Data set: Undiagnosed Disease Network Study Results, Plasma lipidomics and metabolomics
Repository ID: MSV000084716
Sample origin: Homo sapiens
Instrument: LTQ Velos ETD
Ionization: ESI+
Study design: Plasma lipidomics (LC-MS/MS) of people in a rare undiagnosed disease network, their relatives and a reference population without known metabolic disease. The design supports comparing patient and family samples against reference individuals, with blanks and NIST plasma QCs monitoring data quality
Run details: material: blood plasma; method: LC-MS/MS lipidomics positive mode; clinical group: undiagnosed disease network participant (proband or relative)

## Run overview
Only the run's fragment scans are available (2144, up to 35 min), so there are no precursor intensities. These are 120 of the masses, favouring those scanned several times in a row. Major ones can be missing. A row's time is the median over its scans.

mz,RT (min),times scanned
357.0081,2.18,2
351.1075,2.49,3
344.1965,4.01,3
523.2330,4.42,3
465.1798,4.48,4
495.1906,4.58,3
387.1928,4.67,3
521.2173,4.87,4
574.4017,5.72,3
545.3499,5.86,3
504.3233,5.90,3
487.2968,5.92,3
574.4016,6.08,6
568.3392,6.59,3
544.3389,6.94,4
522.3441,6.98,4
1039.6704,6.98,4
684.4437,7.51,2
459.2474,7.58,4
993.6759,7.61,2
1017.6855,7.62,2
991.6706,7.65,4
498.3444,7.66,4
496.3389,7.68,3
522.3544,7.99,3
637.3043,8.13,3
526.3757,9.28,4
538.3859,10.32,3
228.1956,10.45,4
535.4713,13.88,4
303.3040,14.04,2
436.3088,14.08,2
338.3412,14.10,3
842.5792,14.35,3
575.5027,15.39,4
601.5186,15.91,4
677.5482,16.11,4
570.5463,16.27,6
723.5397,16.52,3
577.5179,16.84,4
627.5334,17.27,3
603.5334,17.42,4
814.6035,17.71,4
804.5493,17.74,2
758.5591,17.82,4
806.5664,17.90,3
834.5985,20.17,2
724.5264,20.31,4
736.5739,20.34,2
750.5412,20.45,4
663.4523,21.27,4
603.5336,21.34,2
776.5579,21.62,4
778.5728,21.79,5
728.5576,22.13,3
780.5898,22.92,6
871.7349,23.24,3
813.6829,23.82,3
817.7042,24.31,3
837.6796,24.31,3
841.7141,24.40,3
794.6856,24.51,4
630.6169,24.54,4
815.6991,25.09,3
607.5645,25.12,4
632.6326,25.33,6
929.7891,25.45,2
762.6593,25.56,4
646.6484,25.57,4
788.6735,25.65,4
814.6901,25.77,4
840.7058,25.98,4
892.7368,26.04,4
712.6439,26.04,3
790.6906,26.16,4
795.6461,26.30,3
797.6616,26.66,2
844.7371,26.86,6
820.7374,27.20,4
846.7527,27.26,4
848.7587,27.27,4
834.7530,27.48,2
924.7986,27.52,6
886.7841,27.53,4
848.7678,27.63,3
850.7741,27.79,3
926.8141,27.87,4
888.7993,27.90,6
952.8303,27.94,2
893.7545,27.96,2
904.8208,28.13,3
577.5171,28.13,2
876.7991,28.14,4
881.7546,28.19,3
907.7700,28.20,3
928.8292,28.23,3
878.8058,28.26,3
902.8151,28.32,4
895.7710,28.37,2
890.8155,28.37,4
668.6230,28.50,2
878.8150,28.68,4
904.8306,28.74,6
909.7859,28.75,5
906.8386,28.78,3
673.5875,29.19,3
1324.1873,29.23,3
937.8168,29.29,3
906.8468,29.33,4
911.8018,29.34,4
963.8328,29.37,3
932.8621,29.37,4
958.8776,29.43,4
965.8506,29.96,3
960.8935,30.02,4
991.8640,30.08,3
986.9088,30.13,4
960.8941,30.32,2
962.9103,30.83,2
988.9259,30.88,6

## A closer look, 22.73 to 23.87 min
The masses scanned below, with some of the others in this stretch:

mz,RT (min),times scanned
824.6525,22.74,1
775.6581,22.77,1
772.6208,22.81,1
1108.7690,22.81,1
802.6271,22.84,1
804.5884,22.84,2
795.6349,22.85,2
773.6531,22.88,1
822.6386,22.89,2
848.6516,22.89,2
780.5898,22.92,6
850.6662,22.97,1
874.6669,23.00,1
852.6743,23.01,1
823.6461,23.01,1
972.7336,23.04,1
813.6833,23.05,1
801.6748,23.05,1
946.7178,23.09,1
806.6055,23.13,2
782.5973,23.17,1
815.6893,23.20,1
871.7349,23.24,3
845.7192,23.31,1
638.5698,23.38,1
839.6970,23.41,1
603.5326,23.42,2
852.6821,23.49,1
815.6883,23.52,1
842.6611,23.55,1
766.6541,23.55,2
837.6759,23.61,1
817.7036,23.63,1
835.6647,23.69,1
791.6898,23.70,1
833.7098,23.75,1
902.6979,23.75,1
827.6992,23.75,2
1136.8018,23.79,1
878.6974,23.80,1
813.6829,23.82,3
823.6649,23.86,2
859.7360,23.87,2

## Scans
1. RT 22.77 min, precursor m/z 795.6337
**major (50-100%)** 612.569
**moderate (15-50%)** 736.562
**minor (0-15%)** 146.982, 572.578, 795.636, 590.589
C44H89N2NaO6P+; most likely C44H89N2O6P as [M+Na]+. No structure assigned. Class: Sphingolipids.
Annotated peaks: 146.982 = C2H5NaO4P+ | 736.562 = C41H80NNaO6P+ (C3H9N lost) | 795.636 = C44H89N2NaO6P+ precursor

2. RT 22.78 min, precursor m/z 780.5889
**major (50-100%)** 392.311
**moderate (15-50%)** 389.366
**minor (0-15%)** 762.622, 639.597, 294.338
Tentative composition C45H83NO7P+. A better scan would help confirm this.

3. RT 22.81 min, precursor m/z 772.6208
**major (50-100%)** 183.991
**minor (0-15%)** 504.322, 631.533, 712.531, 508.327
Tentative composition C44H87NO7P+.
Annotated peaks: 183.991 = C7H5O4P+•

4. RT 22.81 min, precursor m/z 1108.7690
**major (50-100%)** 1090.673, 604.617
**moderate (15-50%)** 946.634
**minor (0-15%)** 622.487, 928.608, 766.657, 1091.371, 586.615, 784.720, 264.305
Tentative composition C58H110NO18+. A better scan would help confirm this. Much of the strong signal is not assigned to this ion.

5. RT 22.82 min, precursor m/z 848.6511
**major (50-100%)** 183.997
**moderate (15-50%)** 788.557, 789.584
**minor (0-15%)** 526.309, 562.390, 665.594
Tentative composition C50H91NO7P+. A better scan would help confirm this. Much of the strong signal is not assigned to this ion.

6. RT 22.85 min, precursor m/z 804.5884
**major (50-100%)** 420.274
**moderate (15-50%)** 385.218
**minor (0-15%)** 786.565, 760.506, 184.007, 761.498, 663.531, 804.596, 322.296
Composition C47H83NO7P+; not identified further. A better scan would help confirm this.

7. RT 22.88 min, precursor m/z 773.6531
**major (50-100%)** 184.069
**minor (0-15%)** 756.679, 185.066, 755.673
Elutes with scan 1, and together they fit one molecule, C44H89N2O6P, as [M+Na]+ there and [M+H]+ here. So this ion is probably C44H90N2O6P+.

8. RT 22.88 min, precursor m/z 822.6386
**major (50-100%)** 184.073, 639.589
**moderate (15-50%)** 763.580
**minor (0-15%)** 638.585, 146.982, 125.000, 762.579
Tentatively the lipid PC O-40:5 (C48H88NO7P, [M+H]+).
Annotated peaks: 184.073 = C5H15NO4P+ | 638.585 = C43H76NO2+ | 639.589 = C47H75+

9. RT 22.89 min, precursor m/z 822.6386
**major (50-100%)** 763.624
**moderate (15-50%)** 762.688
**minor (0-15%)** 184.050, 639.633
Tentatively the lipid PC O-40:5 (C48H88NO7P, [M+H]+). A better scan would help confirm this.
Annotated peaks: 763.624 = C46H86NO5P+•

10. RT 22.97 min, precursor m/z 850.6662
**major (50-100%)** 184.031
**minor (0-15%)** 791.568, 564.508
Probably PC O-42:5, C50H92NO7P, as [M+H]+. A better scan would help confirm this.

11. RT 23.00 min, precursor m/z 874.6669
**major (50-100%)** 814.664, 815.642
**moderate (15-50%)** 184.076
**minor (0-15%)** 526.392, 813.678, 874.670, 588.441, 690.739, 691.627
Tentative composition C52H93NO7P+. A better scan would help confirm this.

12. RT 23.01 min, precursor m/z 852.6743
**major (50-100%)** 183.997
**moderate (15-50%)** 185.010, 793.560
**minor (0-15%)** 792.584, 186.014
Tentative composition C50H93NO7P+. The selected precursor is its M+2 isotope peak.

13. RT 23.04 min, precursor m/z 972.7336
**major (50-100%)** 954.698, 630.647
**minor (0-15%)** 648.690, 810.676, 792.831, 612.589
Tentative composition C54H102NO13+. A better scan would help confirm this.
Annotated peaks: 954.698 = C54H98O13+•

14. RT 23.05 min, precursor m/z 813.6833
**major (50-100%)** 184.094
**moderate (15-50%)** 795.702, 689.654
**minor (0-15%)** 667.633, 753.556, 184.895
Tentative composition C47H94N2O6P+. A better scan would help confirm this.

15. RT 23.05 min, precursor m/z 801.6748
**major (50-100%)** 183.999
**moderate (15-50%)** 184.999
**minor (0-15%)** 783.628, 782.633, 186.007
Tentative composition C46H92N2O6P+. The selected precursor is its M+2 isotope peak.

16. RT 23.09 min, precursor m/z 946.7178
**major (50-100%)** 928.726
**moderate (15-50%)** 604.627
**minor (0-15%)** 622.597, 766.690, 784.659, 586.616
Tentative composition C52H100NO13+. A better scan would help confirm this. Much of the strong signal is not assigned to this ion.

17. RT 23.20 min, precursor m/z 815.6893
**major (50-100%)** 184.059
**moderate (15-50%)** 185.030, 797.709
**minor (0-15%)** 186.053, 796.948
Tentative composition C47H94N2O6P+. The selected precursor is its M+2 isotope peak.

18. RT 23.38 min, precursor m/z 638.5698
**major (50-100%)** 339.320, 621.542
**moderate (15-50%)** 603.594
Composition C39H76NO5+; not identified further. A better scan would help confirm this. Much of the strong signal is not assigned to this ion.

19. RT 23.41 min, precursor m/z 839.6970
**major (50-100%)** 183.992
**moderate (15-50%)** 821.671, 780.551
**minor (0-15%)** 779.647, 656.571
Probably SM 44:3;O2, C49H95N2O6P, as [M+H]+. A better scan would help confirm this.
Annotated peaks: 183.992 = C7H5O4P+•

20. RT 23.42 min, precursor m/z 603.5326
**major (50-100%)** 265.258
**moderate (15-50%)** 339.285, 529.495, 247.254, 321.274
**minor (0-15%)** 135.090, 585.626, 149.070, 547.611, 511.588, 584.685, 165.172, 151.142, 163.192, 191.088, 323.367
Tentative composition C39H71O4+. Much of the strong signal is not assigned to this ion.

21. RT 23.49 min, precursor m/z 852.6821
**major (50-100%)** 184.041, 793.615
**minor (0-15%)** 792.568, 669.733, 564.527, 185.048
Tentative composition C50H95NO7P+. A better scan would help confirm this. Much of the strong signal is not assigned to this ion.

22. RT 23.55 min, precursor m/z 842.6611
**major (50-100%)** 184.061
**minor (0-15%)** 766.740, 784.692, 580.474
Composition C48H93NO8P+; not identified further. A better scan would help confirm this.

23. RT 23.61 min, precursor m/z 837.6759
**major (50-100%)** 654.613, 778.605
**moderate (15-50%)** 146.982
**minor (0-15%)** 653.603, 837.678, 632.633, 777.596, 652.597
Probably SM 42:1;O2, C47H95N2O6P, as [M+Na]+.
Annotated peaks: 146.982 = C2H5NaO4P+ | 778.605 = C44H86NNaO6P+ (C3H9N lost) | 837.678 = C47H95N2NaO6P+ precursor

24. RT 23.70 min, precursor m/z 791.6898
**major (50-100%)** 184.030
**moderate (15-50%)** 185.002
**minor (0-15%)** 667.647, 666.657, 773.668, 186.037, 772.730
Tentative composition C45H94N2O6P+. The selected precursor is its M+2 isotope peak.

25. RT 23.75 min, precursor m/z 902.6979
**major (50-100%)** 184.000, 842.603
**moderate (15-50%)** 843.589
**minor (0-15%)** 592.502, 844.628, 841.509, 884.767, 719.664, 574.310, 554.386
Probably PC O-46:7, C54H96NO7P, as [M+H]+. A better scan would help confirm this.
Annotated peaks: 184.000 = C3H7NO6P+

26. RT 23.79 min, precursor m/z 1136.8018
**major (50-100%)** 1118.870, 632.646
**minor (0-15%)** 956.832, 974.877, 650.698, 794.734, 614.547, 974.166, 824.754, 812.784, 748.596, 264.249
Tentative composition C60H114NO18+. A better scan would help confirm this. Much of the strong signal is not assigned to this ion.

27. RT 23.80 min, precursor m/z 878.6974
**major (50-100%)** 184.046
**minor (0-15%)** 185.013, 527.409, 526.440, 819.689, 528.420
Tentative composition C52H97NO7P+. A better scan would help confirm this.

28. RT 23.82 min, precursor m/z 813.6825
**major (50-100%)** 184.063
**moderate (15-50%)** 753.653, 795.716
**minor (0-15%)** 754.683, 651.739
Tentatively the lipid SM 42:2;O2 (C47H93N2O6P, [M+H]+).
Annotated peaks: 184.063 = C11H8N2O+• | 753.653 = C46H90O5P+ (CH4N2O lost) | 754.683 = C46H93NO4P+ (CHNO2 lost)

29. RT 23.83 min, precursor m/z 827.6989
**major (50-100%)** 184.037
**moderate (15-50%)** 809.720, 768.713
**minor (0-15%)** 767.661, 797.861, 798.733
Tentative composition C48H96N2O6P+.
Annotated peaks: 184.037 = C4H11NO5P+

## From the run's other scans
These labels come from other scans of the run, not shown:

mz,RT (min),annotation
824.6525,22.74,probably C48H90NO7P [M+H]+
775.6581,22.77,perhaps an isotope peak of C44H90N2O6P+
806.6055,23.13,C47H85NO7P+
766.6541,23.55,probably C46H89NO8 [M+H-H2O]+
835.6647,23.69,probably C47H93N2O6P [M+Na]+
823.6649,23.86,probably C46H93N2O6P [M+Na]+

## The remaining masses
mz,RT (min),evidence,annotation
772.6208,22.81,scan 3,tentatively C44H87NO7P+
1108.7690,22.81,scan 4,tentatively C58H110NO18+ (the spectrum may be mixed)
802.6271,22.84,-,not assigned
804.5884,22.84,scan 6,probably C47H83NO7P+
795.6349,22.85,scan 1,probably C44H89N2O6P [M+Na]+
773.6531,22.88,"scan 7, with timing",probably [M+H]+ of the molecule that gives 795.6349 (C44H89N2O6P)
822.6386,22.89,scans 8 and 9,"tentatively PC O-40:5, C48H88NO7P [M+H]+"
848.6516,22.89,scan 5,tentatively C50H91NO7P+ (the spectrum may be mixed)
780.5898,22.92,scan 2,tentatively C45H83NO7P+
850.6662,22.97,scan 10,"likely PC O-42:5, C50H92NO7P [M+H]+"
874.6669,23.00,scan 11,tentatively C52H93NO7P+
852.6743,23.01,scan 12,perhaps an isotope peak of C50H93NO7P+
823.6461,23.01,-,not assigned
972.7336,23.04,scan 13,tentatively C54H102NO13+
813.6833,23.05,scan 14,tentatively C47H94N2O6P+
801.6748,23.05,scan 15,perhaps an isotope peak of C46H92N2O6P+
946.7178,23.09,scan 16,tentatively C52H100NO13+ (the spectrum may be mixed)
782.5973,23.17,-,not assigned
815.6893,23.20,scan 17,perhaps an isotope peak of C47H94N2O6P+
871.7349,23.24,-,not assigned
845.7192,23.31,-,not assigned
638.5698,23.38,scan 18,probably C39H76NO5+ (the spectrum may be mixed)
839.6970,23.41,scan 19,"likely SM 44:3;O2, C49H95N2O6P [M+H]+"
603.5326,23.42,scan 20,tentatively C39H71O4+ (the spectrum may be mixed)
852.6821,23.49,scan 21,tentatively C50H95NO7P+ (the spectrum may be mixed)
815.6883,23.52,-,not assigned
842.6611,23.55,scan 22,probably C48H93NO8P+
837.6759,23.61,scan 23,"likely SM 42:1;O2, C47H95N2O6P [M+Na]+"
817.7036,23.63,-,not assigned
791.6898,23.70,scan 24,perhaps an isotope peak of C45H94N2O6P+
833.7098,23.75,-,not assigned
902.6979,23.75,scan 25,"likely PC O-46:7, C54H96NO7P [M+H]+"
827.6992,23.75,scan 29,tentatively C48H96N2O6P+
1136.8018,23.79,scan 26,tentatively C60H114NO18+ (the spectrum may be mixed)
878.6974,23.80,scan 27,tentatively C52H97NO7P+
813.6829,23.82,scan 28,"tentatively SM 42:2;O2, C47H93N2O6P [M+H]+"
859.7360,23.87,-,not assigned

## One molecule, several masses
- At 22.85 min, 2 masses probably come from one molecule, C44H89N2O6P: 795.6349 [M+Na]+ and 773.6531 [M+H]+.